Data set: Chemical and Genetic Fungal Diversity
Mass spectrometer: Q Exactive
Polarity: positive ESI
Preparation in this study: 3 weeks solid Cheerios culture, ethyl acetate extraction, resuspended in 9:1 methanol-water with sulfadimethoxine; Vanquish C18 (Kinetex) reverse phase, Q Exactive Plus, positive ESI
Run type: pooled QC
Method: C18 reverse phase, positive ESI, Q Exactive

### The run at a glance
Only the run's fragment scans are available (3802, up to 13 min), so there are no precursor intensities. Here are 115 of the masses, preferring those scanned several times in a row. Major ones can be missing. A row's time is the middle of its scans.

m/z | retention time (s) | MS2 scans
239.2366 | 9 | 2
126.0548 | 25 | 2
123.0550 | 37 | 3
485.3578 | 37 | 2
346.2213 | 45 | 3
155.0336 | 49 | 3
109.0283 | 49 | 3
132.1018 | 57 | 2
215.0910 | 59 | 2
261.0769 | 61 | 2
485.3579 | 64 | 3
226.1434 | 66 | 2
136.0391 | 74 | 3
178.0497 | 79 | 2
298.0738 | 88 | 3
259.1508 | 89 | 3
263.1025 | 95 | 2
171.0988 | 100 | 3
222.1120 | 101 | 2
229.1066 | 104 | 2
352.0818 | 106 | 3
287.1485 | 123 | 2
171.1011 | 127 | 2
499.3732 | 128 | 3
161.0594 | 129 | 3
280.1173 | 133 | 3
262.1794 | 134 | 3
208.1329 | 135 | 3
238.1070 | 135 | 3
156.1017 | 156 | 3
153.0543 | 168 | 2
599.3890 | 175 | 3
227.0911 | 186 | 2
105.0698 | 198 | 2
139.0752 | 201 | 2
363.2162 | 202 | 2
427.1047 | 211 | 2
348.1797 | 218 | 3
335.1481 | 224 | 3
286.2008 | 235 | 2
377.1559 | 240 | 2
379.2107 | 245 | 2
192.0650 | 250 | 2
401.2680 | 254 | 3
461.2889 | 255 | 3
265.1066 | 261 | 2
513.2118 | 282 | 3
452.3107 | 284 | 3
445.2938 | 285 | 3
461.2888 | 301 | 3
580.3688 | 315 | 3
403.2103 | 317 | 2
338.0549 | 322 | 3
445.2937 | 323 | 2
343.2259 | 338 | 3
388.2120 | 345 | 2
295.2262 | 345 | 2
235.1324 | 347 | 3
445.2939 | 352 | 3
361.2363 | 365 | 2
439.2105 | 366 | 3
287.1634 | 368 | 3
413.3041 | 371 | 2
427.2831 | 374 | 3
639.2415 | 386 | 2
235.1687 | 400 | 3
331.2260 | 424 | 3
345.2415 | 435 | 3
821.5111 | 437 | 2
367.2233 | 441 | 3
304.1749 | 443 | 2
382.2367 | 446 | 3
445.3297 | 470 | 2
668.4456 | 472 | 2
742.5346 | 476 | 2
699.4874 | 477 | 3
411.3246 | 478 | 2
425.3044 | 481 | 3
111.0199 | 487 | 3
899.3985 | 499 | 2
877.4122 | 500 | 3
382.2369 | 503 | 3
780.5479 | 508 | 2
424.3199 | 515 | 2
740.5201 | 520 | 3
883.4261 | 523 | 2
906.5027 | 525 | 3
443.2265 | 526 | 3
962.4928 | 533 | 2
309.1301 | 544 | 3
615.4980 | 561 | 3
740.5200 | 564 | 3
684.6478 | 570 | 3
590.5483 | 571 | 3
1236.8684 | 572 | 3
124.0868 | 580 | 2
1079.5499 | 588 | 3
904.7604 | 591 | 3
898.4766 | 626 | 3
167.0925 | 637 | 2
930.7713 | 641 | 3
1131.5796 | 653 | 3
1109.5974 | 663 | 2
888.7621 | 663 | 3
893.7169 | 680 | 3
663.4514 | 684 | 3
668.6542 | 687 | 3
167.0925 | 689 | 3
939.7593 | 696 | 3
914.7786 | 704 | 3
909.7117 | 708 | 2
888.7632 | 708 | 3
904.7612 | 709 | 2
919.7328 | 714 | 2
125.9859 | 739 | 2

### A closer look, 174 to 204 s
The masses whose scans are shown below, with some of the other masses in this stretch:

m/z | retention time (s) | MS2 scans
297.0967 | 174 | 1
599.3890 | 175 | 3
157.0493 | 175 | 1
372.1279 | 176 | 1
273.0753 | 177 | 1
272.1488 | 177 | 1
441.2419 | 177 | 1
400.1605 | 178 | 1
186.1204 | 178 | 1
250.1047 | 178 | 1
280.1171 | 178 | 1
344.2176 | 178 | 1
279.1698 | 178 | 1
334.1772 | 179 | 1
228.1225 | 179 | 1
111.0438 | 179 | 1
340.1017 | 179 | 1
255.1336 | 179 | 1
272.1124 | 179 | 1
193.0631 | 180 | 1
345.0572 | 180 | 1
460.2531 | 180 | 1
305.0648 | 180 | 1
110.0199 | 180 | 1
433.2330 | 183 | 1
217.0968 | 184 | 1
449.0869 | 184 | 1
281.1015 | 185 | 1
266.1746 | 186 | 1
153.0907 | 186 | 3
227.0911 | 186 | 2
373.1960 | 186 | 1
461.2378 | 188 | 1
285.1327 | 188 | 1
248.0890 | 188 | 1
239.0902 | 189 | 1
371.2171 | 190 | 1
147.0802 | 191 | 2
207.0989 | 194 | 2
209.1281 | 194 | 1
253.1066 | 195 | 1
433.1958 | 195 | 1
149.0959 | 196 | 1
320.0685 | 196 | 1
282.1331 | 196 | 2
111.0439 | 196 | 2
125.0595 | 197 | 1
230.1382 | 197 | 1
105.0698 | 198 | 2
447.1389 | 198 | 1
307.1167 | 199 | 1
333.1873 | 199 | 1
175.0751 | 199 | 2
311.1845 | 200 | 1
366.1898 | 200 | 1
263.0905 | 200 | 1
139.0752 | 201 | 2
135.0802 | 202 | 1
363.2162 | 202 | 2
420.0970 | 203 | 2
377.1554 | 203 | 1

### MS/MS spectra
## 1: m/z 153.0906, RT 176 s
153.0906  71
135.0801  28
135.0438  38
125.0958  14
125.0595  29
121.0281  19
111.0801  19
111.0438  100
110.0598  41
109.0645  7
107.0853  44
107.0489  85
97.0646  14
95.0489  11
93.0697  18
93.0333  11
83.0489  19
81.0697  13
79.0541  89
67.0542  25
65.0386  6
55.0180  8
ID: Composition C9H13O2+; not identified further. Confidence 1.00.
Peak assignments:
  55.0180: C3H3O+ (loss of C6H10O)
  65.0386: C5H5+ (loss of C4H8O2)
  67.0542: C5H7+ (loss of C4H6O2)
  79.0541: C6H7+ (loss of C3H6O2)
  81.0697: C6H9+ (loss of C3H4O2)
  83.0489: C5H7O+ (loss of C4H6O)
  93.0333: C6H5O+ (loss of C3H8O)
  93.0697: C7H9+ (loss of C2H4O2)
  95.0489: C6H7O+ (loss of C3H6O)
  97.0646: C6H9O+ (loss of C3H4O)
  107.0489: C7H7O+ (loss of C2H6O)
  107.0853: C8H11+ (loss of CH2O2)
  109.0645: C7H9O+ (loss of C2H4O)
  111.0438: C6H7O2+ (loss of C3H6)
  111.0801: C7H11O+ (loss of C2H2O)
  125.0595: C7H9O2+ (loss of C2H4)
  125.0958: C8H13O+ (loss of CO)
  135.0801: C9H11O+ (loss of H2O)
  153.0906: precursor

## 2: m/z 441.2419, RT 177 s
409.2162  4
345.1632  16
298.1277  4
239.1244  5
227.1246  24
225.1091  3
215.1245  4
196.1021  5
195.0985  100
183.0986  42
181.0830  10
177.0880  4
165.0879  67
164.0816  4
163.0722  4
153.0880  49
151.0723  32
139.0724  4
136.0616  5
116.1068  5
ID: Fragments with one fitting formula: 136.0616 C5H6N5+, 116.1068 C6H14NO+.

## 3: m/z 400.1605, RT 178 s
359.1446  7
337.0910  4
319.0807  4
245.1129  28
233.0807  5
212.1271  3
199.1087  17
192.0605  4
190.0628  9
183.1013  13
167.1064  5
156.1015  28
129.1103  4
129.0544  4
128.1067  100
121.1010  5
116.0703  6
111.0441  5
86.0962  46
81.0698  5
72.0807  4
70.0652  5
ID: Best ion formula, uncertain: C18H26NO9+. This scan alone may not settle the call. Confidence 0.88.
Peak assignments:
  81.0698: C6H9+
  111.0441: C6H7O2+
  121.1010: C9H13+
  129.0544: C6H9O3+
  156.1015: C8H14NO2+
  167.1064: C10H15O2+
  183.1013: C10H15O3+
  233.0807: C13H13O4+

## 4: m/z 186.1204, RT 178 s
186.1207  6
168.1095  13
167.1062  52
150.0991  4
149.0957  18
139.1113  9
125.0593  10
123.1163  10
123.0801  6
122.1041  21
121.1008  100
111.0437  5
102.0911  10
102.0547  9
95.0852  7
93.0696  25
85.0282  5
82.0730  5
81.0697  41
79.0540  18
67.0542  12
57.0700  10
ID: Ion C10H17O3+, likely [M+H]+ of C10H16O3; structure open. What was isolated is the M+1 isotope of that ion. Confidence 0.88.

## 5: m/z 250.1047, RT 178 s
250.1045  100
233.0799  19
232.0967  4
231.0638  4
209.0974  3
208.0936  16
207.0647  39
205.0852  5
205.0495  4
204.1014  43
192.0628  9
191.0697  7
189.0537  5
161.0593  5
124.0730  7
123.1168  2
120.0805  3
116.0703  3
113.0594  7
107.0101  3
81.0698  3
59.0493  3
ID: Best ion formula, uncertain: C11H17NNaO4+. This scan alone may not settle the call.

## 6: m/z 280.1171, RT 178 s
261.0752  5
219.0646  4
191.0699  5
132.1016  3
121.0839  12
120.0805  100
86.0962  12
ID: Best ion formula, uncertain: C14H18NO5+. Confidence 0.58.
Peak assignments:
  86.0962: C5H12N+
  120.0805: C8H10N+
  191.0699: C11H11O3+ (loss of C3H7NO2)

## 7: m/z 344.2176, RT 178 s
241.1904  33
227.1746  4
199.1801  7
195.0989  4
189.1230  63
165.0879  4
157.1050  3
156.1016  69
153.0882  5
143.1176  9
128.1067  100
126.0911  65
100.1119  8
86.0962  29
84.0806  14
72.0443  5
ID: Ion C16H30N3O5+, likely [M+H]+ of C16H29N3O5; structure open. Confidence 0.95.
Peak assignments:
  72.0443: C3H6NO+
  84.0806: C5H10N+
  86.0962: C5H12N+
  100.1119: C6H14N+
  126.0911: C7H12NO+
  128.1067: C7H14NO+
  143.1176: C7H15N2O+
  156.1016: C8H14NO2+
  189.1230: C8H17N2O3+
  199.1801: C11H23N2O+
  241.1904: C13H25N2O2+
Possible structures for C16H29N3O5 [M+H]+ (probability):
  CC(=O)NCCCCC(NC(=O)C(CC(C)C)NC(C)=O)C(=O)O (in silico), p=0.15
  CCC(C)C(NC(C)=O)C(=O)NC(CCCCNC(C)=O)C(=O)O (in silico), p=0.04
  other, p=0.81

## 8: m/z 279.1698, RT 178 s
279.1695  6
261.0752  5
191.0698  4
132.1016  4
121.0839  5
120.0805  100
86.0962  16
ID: [M+H]+ of H-Phe-Leu-OH (C15H22N2O3); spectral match. CC(C)CC(NC(=O)C(N)Cc1ccccc1)C(=O)O Could also be Phenylalanylisoleucine (CCC(C)C(NC(=O)C(N)Cc1ccccc1)C(=O)O).
Peak assignments:
  86.0962: C5H12N+
  120.0805: C8H10N+
  132.1016: C6H14NO2+
  279.1695: precursor

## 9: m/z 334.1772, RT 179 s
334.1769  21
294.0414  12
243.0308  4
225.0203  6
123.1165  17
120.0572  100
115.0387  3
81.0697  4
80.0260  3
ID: Ion C16H29ClNO4+, likely [M+H]+ of C16H28ClNO4; structure open. Confidence 0.75.
Peak assignments:
  81.0697: C6H9+
  120.0572: C5H11ClN+
  123.1165: C9H15+
  334.1769: precursor
Possible structures for C16H28ClNO4 [M+H]+ (probability):
  CC1(C)CC(OC(=O)CCCC(=O)O)CC(C)(C)N1CCCl (in silico), p=0.14
  other, p=0.86

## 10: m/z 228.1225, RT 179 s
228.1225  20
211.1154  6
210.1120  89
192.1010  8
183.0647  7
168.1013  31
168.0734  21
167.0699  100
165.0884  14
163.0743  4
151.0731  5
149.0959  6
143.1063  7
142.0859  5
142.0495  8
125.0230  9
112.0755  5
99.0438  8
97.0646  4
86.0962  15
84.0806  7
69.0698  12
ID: Ion C11H18NO4+, likely [M+H]+ of C11H17NO4; structure open. Confidence 0.79.
Peak assignments:
  69.0698: C5H9+
  84.0806: C5H10N+
  86.0962: C5H12N+
  97.0646: C6H9O+
  99.0438: C5H7O2+
  112.0755: C6H10NO+
  125.0230: C6H5O3+
  142.0495: C6H8NO3+ (loss of C5H10O)
  142.0859: C7H12NO2+ (loss of C4H6O2)
  143.1063: C8H15O2+ (loss of C3H3NO2)
  149.0959: C10H13O+ (loss of CH5NO3)
  163.0743: C10H11O2+
  167.0699: C9H11O3+ (loss of C2H7NO)
  168.1013: C9H14NO2+ (loss of C2H4O2)
  183.0647: C9H11O4+ (loss of C2H7N)
  192.1010: C11H14NO2+ (loss of 2 H2O)
  210.1120: C11H16NO3+ (loss of H2O)
  228.1225: precursor

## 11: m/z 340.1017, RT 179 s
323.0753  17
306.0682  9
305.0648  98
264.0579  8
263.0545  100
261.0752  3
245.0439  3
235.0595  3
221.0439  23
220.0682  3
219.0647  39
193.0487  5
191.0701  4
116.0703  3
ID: Ion C15H18NO8+, likely [M+NH4]+ of C15H14O8; structure open. Confidence 0.99.
Peak assignments:
  193.0487: C10H9O4+
  219.0647: C12H11O4+
  221.0439: C11H9O5+
  263.0545: C13H11O6+ (loss of C2H7NO2)
  305.0648: C15H13O7+ (loss of H2O + NH3)
  323.0753: C15H15O8+ (loss of NH3)

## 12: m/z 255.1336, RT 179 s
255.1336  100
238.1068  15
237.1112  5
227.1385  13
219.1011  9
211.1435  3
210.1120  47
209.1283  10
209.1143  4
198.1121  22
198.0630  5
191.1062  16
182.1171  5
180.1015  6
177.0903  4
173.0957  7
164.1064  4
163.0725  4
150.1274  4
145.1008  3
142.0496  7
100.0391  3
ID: Ion C12H19N2O4+, likely [M+H]+ of C12H18N2O4; structure open. Confidence 0.86.
Peak assignments:
  100.0391: C4H6NO2+
  142.0496: C6H8NO3+
  145.1008: C11H13+
  150.1274: C10H16N+
  164.1064: C10H14NO+ (loss of C2H5NO3)
  177.0903: C11H13O2+ (loss of CH6N2O2)
  180.1015: C10H14NO2+ (loss of C2H5NO2)
  182.1171: C10H16NO2+ (loss of C2H3NO2)
  198.0630: C8H10N2O4+•
  198.1121: C10H16NO3+ (loss of C2H3NO)
  209.1283: C11H17N2O2+ (loss of CH2O2)
  210.1120: C11H16NO3+ (loss of CH3NO)
  211.1435: C11H19N2O2+ (loss of CO2)
  227.1385: C11H19N2O3+ (loss of CO)
  238.1068: C12H16NO4+ (loss of NH3)
  255.1336: precursor

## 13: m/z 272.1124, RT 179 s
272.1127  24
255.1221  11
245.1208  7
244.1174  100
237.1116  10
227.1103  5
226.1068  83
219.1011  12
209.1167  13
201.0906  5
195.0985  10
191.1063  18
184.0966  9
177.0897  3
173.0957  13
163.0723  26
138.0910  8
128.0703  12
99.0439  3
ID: Best ion formula, uncertain: C12H18NO6+. This scan alone may not settle the call. Confidence 0.87.
Peak assignments:
  128.0703: C6H10NO2+
  138.0910: C8H12NO+
  184.0966: C9H14NO3+ (loss of C3H4O3)
  226.1068: C11H16NO4+ (loss of CH2O2)
  244.1174: C11H18NO5+ (loss of CO)
  272.1127: precursor

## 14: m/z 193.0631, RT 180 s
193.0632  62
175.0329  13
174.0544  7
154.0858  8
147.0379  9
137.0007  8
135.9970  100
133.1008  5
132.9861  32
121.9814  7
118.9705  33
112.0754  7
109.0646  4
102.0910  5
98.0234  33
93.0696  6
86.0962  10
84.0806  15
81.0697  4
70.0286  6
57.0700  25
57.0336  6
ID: Fragments with one fitting formula: 112.0754 C6H10NO+, 102.0910 C5H12NO+, 86.0962 C5H12N+, 84.0806 C5H10N+, 70.0286 C3H4NO+, 57.0700 C4H9+, 57.0336 C3H5O+.

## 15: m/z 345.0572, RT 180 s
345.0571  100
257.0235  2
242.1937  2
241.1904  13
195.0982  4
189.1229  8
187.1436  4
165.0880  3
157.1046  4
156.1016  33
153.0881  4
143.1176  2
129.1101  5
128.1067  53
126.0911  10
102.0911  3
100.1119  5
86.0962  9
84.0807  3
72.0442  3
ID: Appears at about the same time as scan 11, and the two masses fit one molecule, C15H14O8, as [M+NH4]+ there and [M+Na]+ here. Going by this scan only: Fragments with one fitting formula: 128.1067 C7H14NO+, 126.0911 C7H12NO+, 102.0911 C5H12NO+, 100.1119 C6H14N+, 86.0962 C5H12N+, 84.0807 C5H10N+. Often a marker: 86.0962 (leucine or isoleucine immonium); isomers are possible.

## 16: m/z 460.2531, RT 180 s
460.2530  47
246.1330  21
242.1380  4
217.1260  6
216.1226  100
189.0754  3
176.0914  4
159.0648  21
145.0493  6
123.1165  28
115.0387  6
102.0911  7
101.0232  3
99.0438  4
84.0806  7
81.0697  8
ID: Best ion formula, uncertain: C22H38NO9+. Confidence 0.75.
Peak assignments:
  81.0697: C6H9+
  84.0806: C5H10N+
  99.0438: C5H7O2+
  102.0911: C5H12NO+
  115.0387: C5H7O3+
  123.1165: C9H15+
  145.0493: C6H9O4+
  159.0648: C7H11O4+
  176.0914: C7H14NO4+
  216.1226: C10H18NO4+
  242.1380: C12H20NO4+
  246.1330: C11H20NO5+
  460.2530: precursor

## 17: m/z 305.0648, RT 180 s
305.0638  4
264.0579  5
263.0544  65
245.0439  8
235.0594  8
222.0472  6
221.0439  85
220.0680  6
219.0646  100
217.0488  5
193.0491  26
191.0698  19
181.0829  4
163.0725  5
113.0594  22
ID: Comes out with scan 11, and together they fit one molecule, C15H14O8, as [M+NH4]+ there and [M+H-H2O]+ here. So this ion is probably C15H13O7+.
Peak assignments:
  191.0698: C11H11O3+
  193.0491: C10H9O4+
  217.0488: C12H9O4+ (loss of C3H4O3)
  219.0646: C12H11O4+ (loss of C3H2O3)
  221.0439: C11H9O5+ (loss of C4H4O2)
  235.0594: C12H11O5+ (loss of C3H2O2)
  245.0439: C13H9O5+ (loss of C2H4O2)
  263.0544: C13H11O6+ (loss of C2H2O)
  305.0638: precursor

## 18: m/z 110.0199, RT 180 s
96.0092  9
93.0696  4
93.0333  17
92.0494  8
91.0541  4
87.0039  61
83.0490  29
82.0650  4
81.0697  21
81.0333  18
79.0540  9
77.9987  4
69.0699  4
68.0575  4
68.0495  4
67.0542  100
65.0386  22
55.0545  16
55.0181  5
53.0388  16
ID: Fragments with one fitting formula: 65.0386 C5H5+, 55.0181 C3H3O+.

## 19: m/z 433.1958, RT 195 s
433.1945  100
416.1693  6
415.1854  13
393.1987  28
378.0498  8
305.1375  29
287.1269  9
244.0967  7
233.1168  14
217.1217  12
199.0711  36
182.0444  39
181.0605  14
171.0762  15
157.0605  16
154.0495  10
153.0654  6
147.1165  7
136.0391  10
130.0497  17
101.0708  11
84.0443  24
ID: Ion C22H29N2O7+, likely [M+H]+ of C22H28N2O7; structure open. Confidence 0.78.
Peak assignments:
  84.0443: C4H6NO+
  101.0708: C4H9N2O+
  130.0497: C5H8NO3+
  136.0391: C7H6NO2+
  147.1165: C11H15+
  153.0654: C7H9N2O2+
  154.0495: C7H8NO3+
  157.0605: C6H9N2O3+
  171.0762: C7H11N2O3+
  181.0605: C8H9N2O3+
  182.0444: C8H8NO4+
  199.0711: C8H11N2O4+
  217.1217: C14H17O2+
  233.1168: C14H17O3+
  244.0967: C14H14NO3+
  287.1269: C17H19O4+
  305.1375: C17H21O5+
  415.1854: C22H27N2O6+ (loss of H2O)
  416.1693: C22H26NO7+ (loss of NH3)
  433.1945: precursor

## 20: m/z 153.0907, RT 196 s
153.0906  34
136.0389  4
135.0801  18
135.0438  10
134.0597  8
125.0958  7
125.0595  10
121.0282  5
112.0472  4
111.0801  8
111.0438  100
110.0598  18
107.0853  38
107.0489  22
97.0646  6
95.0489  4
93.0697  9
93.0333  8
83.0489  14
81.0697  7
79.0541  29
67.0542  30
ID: Composition C9H13O2+; not identified further. Confidence 1.00.
Peak assignments:
  67.0542: C5H7+ (loss of C4H6O2)
  79.0541: C6H7+ (loss of C3H6O2)
  81.0697: C6H9+ (loss of C3H4O2)
  83.0489: C5H7O+ (loss of C4H6O)
  93.0333: C6H5O+ (loss of C3H8O)
  93.0697: C7H9+ (loss of C2H4O2)
  97.0646: C6H9O+ (loss of C3H4O)
  107.0489: C7H7O+ (loss of C2H6O)
  107.0853: C8H11+ (loss of CH2O2)
  111.0438: C6H7O2+ (loss of C3H6)
  111.0801: C7H11O+ (loss of C2H2O)
  125.0595: C7H9O2+ (loss of C2H4)
  125.0958: C8H13O+ (loss of CO)
  135.0801: C9H11O+ (loss of H2O)
  153.0906: precursor

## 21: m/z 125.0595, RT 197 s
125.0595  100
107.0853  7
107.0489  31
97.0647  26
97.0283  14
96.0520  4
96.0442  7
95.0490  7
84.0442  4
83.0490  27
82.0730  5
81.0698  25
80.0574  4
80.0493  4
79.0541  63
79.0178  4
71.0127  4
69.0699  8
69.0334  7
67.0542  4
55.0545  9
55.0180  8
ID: Composition C7H9O2+; not identified further. Confidence 1.00.
Peak assignments:
  55.0180: C3H3O+ (loss of C4H6O)
  55.0545: C4H7+ (loss of C3H2O2)
  67.0542: C5H7+ (loss of C2H2O2)
  69.0334: C4H5O+ (loss of C3H4O)
  69.0699: C5H9+ (loss of C2O2)
  71.0127: C3H3O2+ (loss of C4H6)
  79.0178: C5H3O+ (loss of C2H6O)
  79.0541: C6H7+ (loss of CH2O2)
  81.0698: C6H9+ (loss of CO2)
  83.0490: C5H7O+ (loss of C2H2O)
  95.0490: C6H7O+ (loss of CH2O)
  97.0283: C5H5O2+ (loss of C2H4)
  97.0647: C6H9O+ (loss of CO)
  107.0489: C7H7O+ (loss of H2O)
  125.0595: precursor

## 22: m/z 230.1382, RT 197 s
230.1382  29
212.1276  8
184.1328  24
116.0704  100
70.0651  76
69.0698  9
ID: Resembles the [M+H]+ spectrum of 3-hydroxydecanoyl proline (CCCCCCCC(O)CC(=O)N1CCCC1C(=O)O, m/z 286.2013); the precursor differs by -C4H8. Formula C11H19NO4, [M+H]+. Probably C4H8 fewer (shorter chain); the site is not known. Treat the relationship as a lead only.
Peak assignments:
  69.0698: C5H9+
  70.0651: C4H8N+
  116.0704: C5H10NO2+
  184.1328: C10H18NO2+ (loss of CH2O2)
  212.1276: C11H18NO3+ (loss of H2O)
  230.1382: precursor

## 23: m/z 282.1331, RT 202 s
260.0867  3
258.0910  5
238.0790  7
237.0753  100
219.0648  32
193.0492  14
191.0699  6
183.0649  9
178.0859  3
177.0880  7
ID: Ion C14H20NO5+, likely [M+NH4]+ of C14H16O5; structure open. Confidence 0.96.
Peak assignments:
  183.0649: C9H11O4+ (loss of C5H9NO)
  191.0699: C11H11O3+ (loss of C3H9NO2)
  193.0492: C10H9O4+ (loss of C4H11NO)
  219.0648: C12H11O4+
  237.0753: C12H13O5+ (loss of C2H7N)

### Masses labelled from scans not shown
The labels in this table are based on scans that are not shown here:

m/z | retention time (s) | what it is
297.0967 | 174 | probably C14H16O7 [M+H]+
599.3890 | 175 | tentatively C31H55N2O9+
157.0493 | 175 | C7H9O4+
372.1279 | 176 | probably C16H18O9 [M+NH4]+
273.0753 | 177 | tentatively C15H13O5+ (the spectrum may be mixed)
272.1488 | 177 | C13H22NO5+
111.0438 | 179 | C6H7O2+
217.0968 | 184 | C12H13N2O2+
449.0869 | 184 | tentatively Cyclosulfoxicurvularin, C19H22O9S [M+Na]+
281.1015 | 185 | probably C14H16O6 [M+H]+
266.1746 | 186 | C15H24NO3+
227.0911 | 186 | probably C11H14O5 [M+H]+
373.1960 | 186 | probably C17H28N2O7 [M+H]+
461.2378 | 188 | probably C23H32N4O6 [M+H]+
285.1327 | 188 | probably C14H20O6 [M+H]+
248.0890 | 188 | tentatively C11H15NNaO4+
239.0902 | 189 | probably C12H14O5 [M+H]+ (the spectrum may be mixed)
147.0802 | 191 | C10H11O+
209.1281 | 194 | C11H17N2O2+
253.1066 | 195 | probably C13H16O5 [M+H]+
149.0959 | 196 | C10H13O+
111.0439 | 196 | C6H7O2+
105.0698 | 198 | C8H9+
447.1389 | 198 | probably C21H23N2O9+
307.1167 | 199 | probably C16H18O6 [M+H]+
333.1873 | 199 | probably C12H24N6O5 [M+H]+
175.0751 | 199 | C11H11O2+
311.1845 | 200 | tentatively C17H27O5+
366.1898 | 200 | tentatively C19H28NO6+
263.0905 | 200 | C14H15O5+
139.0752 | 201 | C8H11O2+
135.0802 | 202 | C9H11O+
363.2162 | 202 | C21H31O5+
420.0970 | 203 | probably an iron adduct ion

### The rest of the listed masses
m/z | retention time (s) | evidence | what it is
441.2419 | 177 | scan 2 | not assigned
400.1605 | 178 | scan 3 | tentatively C18H26NO9+
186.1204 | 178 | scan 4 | perhaps an isotope peak of C10H17O3+
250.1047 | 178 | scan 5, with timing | probably [M+Na]+ of the molecule that gives 228.1225 (C11H17NO4)
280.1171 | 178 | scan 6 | tentatively C14H18NO5+
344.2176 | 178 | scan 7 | probably C16H29N3O5 [M+H]+
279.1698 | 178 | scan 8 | putatively H-Phe-Leu-OH or an isomer, C15H22N2O3 [M+H]+
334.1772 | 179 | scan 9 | probably C16H28ClNO4 [M+H]+
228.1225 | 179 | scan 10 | probably C11H17NO4 [M+H]+
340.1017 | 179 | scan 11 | probably C15H14O8 [M+NH4]+
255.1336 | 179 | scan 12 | probably C12H18N2O4 [M+H]+
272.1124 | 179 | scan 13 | tentatively C12H18NO6+
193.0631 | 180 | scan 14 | not assigned
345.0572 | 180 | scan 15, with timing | probably [M+Na]+ of the molecule that gives 340.1017 (C15H14O8)
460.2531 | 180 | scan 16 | tentatively C22H38NO9+
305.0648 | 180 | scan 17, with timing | probably [M+H-H2O]+ of the molecule that gives 340.1017 (C15H14O8)
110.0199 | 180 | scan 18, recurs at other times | not assigned (perhaps background, or a peak's tail)
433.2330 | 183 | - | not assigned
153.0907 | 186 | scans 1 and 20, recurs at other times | C9H13O2+ (perhaps background, or a peak's tail)
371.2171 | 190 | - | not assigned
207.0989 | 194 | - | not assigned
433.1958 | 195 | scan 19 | probably C22H28N2O7 [M+H]+
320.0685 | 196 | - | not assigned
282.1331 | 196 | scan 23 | probably C14H16O5 [M+NH4]+
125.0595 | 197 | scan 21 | C7H9O2+
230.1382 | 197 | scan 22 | probably C11H19NO4 [M+H]+
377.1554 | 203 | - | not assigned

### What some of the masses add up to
- At 179 s, 2 masses probably come from one molecule, C11H17NO4: 228.1225 [M+H]+ and 250.1047 [M+Na]+.
- At 179 s, 3 masses probably come from one molecule, C15H14O8: 340.1017 [M+NH4]+, 345.0572 [M+Na]+ and 305.0648 [M+H-H2O]+.